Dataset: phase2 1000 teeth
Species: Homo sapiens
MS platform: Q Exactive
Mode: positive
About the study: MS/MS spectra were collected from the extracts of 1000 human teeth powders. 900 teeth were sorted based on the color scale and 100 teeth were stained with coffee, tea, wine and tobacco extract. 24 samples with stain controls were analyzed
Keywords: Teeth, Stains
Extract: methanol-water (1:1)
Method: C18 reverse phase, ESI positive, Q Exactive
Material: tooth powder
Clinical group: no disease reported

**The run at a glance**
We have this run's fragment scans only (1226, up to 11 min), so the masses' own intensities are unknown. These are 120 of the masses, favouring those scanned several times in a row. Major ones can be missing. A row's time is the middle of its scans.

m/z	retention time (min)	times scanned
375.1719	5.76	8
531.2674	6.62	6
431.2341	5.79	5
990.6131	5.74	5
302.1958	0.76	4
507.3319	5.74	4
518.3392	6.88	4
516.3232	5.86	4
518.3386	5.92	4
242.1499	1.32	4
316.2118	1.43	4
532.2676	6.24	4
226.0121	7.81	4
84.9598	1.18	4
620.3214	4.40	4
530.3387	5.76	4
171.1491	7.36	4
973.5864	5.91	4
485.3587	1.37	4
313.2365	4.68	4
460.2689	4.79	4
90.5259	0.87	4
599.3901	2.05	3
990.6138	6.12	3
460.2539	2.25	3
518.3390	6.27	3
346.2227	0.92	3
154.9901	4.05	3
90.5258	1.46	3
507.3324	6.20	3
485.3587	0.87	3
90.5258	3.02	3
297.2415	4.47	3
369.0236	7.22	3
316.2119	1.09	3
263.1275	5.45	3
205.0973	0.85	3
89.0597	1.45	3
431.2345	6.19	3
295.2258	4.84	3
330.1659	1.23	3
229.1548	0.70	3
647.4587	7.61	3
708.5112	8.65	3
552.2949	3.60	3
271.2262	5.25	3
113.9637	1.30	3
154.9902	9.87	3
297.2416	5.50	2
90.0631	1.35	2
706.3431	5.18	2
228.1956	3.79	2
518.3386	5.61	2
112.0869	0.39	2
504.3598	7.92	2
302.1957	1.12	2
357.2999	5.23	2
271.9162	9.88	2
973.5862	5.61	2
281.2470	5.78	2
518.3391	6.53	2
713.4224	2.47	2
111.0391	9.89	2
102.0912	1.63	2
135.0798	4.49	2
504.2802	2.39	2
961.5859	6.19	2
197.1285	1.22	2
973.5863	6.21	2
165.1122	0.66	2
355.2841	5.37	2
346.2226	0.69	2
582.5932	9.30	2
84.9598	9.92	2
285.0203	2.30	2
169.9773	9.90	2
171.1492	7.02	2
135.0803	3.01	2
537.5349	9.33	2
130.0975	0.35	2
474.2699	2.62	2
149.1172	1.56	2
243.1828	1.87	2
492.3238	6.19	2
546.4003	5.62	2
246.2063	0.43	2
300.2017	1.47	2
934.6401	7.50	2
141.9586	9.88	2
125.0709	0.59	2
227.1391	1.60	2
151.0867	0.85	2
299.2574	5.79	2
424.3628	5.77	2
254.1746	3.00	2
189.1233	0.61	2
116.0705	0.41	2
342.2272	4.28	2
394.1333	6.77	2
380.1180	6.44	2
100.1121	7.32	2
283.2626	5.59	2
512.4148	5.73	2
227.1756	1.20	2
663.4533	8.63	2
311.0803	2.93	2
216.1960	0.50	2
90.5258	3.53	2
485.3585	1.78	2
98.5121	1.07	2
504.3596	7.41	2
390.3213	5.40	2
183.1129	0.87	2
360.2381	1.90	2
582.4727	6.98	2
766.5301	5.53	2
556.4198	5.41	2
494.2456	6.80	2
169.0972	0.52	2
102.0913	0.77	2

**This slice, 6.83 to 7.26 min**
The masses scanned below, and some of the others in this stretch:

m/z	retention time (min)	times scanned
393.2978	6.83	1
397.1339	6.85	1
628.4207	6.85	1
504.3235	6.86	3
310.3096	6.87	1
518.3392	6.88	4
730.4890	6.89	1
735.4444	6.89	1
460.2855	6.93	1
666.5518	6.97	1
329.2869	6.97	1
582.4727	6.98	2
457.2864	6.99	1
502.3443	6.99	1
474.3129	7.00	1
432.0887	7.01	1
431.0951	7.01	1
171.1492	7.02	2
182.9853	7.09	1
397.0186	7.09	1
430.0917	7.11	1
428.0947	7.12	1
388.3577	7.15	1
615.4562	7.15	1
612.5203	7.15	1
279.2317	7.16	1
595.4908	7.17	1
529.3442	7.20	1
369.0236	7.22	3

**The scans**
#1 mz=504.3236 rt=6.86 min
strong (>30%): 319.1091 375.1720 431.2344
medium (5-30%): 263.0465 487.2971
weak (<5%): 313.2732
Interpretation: Tentatively CC(C)(C)c1cc2c(c(C(C)(C)C)c1)OP(=O)(O)Oc1c(cc(C(C)(C)C)cc1C(C)(C)C)C2 (C29H43O4P, [M+NH4]+). Estimated probability 0.63.
Annotated peaks: 263.0465 C13H12O4P+ | 319.1091 C17H20O4P+ | 375.1720 C21H28O4P+ | 431.2344 C25H36O4P+ loss of C4H11N | 487.2971 C29H44O4P+ loss of NH3
Structure candidates for C29H43O4P [M+NH4]+, most likely first: CC(C)(C)c1cc2c(c(C(C)(C)C)c1)OP(=O)(O)Oc1c(cc(C(C)(C)C)cc1C(C)(C)C)C2 (0.63) | something else (0.37)

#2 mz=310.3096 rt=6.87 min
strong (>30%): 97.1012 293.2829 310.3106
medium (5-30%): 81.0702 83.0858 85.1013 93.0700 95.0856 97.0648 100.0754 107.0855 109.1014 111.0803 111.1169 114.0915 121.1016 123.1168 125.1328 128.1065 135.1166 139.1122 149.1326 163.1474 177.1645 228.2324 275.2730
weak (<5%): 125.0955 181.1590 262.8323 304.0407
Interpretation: Ion C20H40NO+, likely [M+H]+ of C20H39NO; structure open. Estimated probability 0.81.
Annotated peaks: 81.0702 C6H9+ | 83.0858 C6H11+ | 85.1013 C6H13+ | 93.0700 C7H9+ | 95.0856 C7H11+ | 97.0648 C6H9O+ | 97.1012 C7H13+ | 100.0754 C5H10NO+ | 107.0855 C8H11+ | 109.1014 C8H13+ | 111.0803 C7H11O+ | 111.1169 C8H15+ | 114.0915 C6H12NO+ | 121.1016 C9H13+ | 123.1168 C9H15+ | 125.0955 C8H13O+ | 125.1328 C9H17+ | 128.1065 C7H14NO+ | 135.1166 C10H15+ | 139.1122 C9H15O+ | 149.1326 C11H17+ | 163.1474 C12H19+ | 181.1590 C12H21O+ | 228.2324 C14H30NO+ loss of C6H10 | 275.2730 C20H35+ loss of H2O + NH3 | 293.2829 C20H37O+ loss of NH3 | 310.3106 C20H40NO+ (precursor)

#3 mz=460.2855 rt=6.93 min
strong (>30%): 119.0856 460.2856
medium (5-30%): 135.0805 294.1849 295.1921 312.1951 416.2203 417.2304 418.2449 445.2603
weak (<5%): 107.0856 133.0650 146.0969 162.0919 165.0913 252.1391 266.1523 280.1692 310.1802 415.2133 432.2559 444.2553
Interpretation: Best ion formula, uncertain: C30H38NO3+. This scan alone may not settle the call. Estimated probability 0.65.
Annotated peaks: 107.0856 C8H11+ | 119.0856 C9H11+ | 133.0650 C9H9O+ | 135.0805 C9H11O+ | 280.1692 C19H22NO+ | 294.1849 C20H24NO+ | 295.1921 C20H25NO+• | 310.1802 C20H24NO2+ | 312.1951 C20H26NO2+ | 416.2203 C27H30NO3+ loss of C3H8 | 417.2304 C27H31NO3+• | 444.2553 C29H34NO3+ loss of CH4 | 445.2603 C29H35NO3+• | 460.2856 C30H38NO3+ (precursor)

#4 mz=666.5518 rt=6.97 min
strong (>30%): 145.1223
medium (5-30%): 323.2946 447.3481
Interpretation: Best ion formula, uncertain: C36H76NO9+. Estimated probability 0.52.
Annotated peaks: 145.1223 C8H17O2+ | 323.2946 C21H39O2+
Structure candidates for C36H72O9 [M+NH4]+, most likely first: CCCCCCCCCCCCCCCCCC(=O)OCCOCCOCCOCCOCCOCCOCCOCCCC (0.49) | something else (0.51)

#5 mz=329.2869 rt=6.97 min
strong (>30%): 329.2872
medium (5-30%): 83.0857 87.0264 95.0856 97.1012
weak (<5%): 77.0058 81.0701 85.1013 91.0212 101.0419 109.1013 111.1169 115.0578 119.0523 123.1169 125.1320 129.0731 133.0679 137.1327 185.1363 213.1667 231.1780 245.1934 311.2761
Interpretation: Ion C20H41OS+, likely [M+H]+ of C20H40OS; structure open. Estimated probability 0.75.
Annotated peaks: 77.0058 C2H5OS+ | 81.0701 C6H9+ | 83.0857 C6H11+ | 85.1013 C6H13+ | 87.0264 C4H7S+ | 91.0212 C3H7OS+ | 95.0856 C7H11+ | 97.1012 C7H13+ | 101.0419 C5H9S+ | 109.1013 C8H13+ | 111.1169 C8H15+ | 115.0578 C6H11S+ | 119.0523 C5H11OS+ | 123.1169 C9H15+ | 125.1320 C9H17+ | 129.0731 C7H13S+ | 133.0679 C6H13OS+ | 137.1327 C10H17+ | 185.1363 C11H21S+ | 213.1667 C13H25S+ | 231.1780 C13H27OS+ loss of C7H14 | 245.1934 C14H29OS+ loss of C6H12 | 311.2761 C20H39S+ loss of H2O | 329.2872 C20H41OS+ (precursor)

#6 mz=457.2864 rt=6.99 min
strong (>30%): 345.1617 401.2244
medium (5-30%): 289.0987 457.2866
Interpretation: Ion C28H42O3P+, likely [M+H]+ of C28H41O3P; structure open. Estimated probability 0.71.
Annotated peaks: 289.0987 C16H18O3P+ | 345.1617 C20H26O3P+ | 401.2244 C24H34O3P+ loss of C4H8 | 457.2866 C28H42O3P+ (precursor)
Structure candidates for C28H41O3P [M+H]+, most likely first: CC(C)(C)c1cc(C(C)(C)C)c2op(O)oc3c(C(C)(C)C)cc(C(C)(C)C)cc3c2c1 (0.27) | something else (0.73)

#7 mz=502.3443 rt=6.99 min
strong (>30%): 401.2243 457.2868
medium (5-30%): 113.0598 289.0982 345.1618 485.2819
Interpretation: Neutral losses: C2H7N to 457.2868. Fragments with one fitting formula: 113.0598 C6H9O2+. Tentative formulas, best first: C30H49NO3P+ 0.14. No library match.

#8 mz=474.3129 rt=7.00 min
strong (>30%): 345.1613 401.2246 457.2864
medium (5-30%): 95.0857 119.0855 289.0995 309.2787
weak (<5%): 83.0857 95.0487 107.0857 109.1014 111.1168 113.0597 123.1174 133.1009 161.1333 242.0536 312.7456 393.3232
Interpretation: Comes out with scan 6, and together they fit one molecule, C28H41O3P, as [M+H]+ there and [M+NH4]+ here. The ion is then C28H45NO3P+.
Annotated peaks: 95.0857 C7H11+ | 119.0855 C9H11+ | 289.0995 C16H18O3P+ | 345.1613 C20H26O3P+ | 401.2246 C24H34O3P+ loss of C4H11N | 457.2864 C28H42O3P+ loss of NH3

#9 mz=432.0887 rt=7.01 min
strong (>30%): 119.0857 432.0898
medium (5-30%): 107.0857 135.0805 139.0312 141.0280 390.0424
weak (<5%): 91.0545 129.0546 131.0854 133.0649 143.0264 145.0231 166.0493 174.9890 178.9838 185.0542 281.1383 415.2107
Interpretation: Neutral losses: C3H6 to 390.0424. Fragments with one fitting formula: 135.0805 C9H11O+, 131.0854 C10H11+, 119.0857 C9H11+, 107.0857 C8H11+, 91.0545 C7H7+. Formula: undetermined. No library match.

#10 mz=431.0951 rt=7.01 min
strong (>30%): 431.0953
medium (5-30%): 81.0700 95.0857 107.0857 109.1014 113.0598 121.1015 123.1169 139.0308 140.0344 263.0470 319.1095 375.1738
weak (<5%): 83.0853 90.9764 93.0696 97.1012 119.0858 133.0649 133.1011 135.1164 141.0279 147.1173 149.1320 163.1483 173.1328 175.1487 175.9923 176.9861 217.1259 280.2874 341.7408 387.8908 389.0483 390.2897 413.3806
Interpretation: Best ion formula, uncertain: C19H20NaO10+. This scan alone may not settle the call. Estimated probability 0.79.
Annotated peaks: 81.0700 C6H9+ | 83.0853 C6H11+ | 93.0696 C7H9+ | 95.0857 C7H11+ | 97.1012 C7H13+ | 107.0857 C8H11+ | 109.1014 C8H13+ | 113.0598 C6H9O2+ | 119.0858 C9H11+ | 121.1015 C9H13+ | 123.1169 C9H15+ | 133.0649 C9H9O+ | 133.1011 C10H13+ | 135.1164 C10H15+ | 147.1173 C11H15+ | 149.1320 C11H17+ | 173.1328 C13H17+ | 389.0483 C16H14NaO10+ loss of C3H6 | 431.0953 C19H20NaO10+ (precursor)

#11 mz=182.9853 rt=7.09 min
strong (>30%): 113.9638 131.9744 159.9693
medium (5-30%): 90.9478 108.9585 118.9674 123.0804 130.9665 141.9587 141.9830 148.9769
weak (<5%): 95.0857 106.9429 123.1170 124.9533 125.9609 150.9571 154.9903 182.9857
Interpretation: Likely inorganic or metal-containing ion. Estimated probability 0.80.

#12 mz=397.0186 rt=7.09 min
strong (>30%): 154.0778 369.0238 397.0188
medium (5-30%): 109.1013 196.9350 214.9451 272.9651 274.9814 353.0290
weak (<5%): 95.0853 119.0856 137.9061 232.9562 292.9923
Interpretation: Neutral losses: CO to 369.0238, CO2 to 353.0290. Fragments with one fitting formula: 109.1013 C8H13+. Tentative formulas, best first: C16H15BrFN2O4+ 0.08. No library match.

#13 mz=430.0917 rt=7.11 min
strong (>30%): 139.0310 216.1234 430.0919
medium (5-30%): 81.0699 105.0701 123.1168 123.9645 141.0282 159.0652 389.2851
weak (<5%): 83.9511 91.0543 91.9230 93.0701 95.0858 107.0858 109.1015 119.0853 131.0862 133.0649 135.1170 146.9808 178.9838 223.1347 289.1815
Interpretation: Fragments with one fitting formula: 135.1170 C10H15+, 131.0862 C10H11+, 123.1168 C9H15+, 119.0853 C9H11+, 109.1015 C8H13+, 107.0858 C8H11+, 105.0701 C8H9+, 95.0858 C7H11+, 93.0701 C7H9+, 91.0543 C7H7+, 81.0699 C6H9+. Formula: undetermined. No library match.

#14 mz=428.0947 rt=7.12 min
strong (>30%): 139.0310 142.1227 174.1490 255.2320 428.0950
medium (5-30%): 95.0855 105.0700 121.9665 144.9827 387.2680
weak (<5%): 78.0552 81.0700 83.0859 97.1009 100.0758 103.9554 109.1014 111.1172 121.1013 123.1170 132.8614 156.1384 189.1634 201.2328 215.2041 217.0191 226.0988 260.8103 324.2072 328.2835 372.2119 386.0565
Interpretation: Fragments with one fitting formula: 174.1490 C9H20NO2+, 142.1227 C8H16NO+, 105.0700 C8H9+, 95.0855 C7H11+. Formula: undetermined. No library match.

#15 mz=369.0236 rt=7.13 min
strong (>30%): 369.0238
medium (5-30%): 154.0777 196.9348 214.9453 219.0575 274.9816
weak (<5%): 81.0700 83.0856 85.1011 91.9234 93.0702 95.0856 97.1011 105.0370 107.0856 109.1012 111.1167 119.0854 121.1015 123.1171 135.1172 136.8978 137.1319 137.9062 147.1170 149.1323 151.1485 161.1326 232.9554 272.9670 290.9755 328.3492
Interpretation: Likely inorganic or metal-containing ion. Estimated probability 0.80.

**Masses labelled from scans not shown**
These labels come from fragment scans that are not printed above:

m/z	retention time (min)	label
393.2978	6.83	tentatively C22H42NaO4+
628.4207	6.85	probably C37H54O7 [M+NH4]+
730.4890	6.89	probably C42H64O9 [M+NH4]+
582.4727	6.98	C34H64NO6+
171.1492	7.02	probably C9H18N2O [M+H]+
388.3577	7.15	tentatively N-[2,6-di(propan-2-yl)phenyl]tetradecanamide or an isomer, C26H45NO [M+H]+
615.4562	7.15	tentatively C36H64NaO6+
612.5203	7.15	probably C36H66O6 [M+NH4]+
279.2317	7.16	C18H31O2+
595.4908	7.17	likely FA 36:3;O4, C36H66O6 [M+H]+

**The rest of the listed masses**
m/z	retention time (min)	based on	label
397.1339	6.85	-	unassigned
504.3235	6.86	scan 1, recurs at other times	tentatively CC(C)(C)c1cc2c(c(C(C)(C)C)c1)OP(=O)(O)Oc1c(cc(C(C)(C)C)cc1C(C)(C)C)C2, C29H43O4P [M+NH4]+, usually a lab contaminant (perhaps background, or a peak's tail)
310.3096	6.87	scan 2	probably C20H39NO [M+H]+
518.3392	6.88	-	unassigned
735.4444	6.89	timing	probably [M+Na]+ of the molecule that gives 730.4890 (C42H64O9)
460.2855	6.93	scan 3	tentatively C30H38NO3+
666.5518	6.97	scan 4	tentatively C36H76NO9+
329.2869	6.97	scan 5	probably C20H40OS [M+H]+
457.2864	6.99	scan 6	probably C28H41O3P [M+H]+
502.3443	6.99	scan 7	unassigned
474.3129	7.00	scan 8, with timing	probably [M+NH4]+ of the molecule that gives 457.2864 (C28H41O3P)
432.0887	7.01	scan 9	unassigned
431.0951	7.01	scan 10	tentatively C19H20NaO10+
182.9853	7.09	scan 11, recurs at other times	probably an inorganic or metal-containing ion (perhaps background, or a peak's tail)
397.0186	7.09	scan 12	unassigned
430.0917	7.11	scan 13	unassigned
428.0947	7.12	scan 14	unassigned
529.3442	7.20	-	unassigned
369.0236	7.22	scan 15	probably an inorganic or metal-containing ion

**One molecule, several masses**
- At 6.89 min, 2 masses probably come from one molecule, C42H64O9: 730.4890 [M+NH4]+ and 735.4444 [M+Na]+.
- At 6.99 min, 2 masses probably come from one molecule, C28H41O3P: 457.2864 [M+H]+ and 474.3129 [M+NH4]+.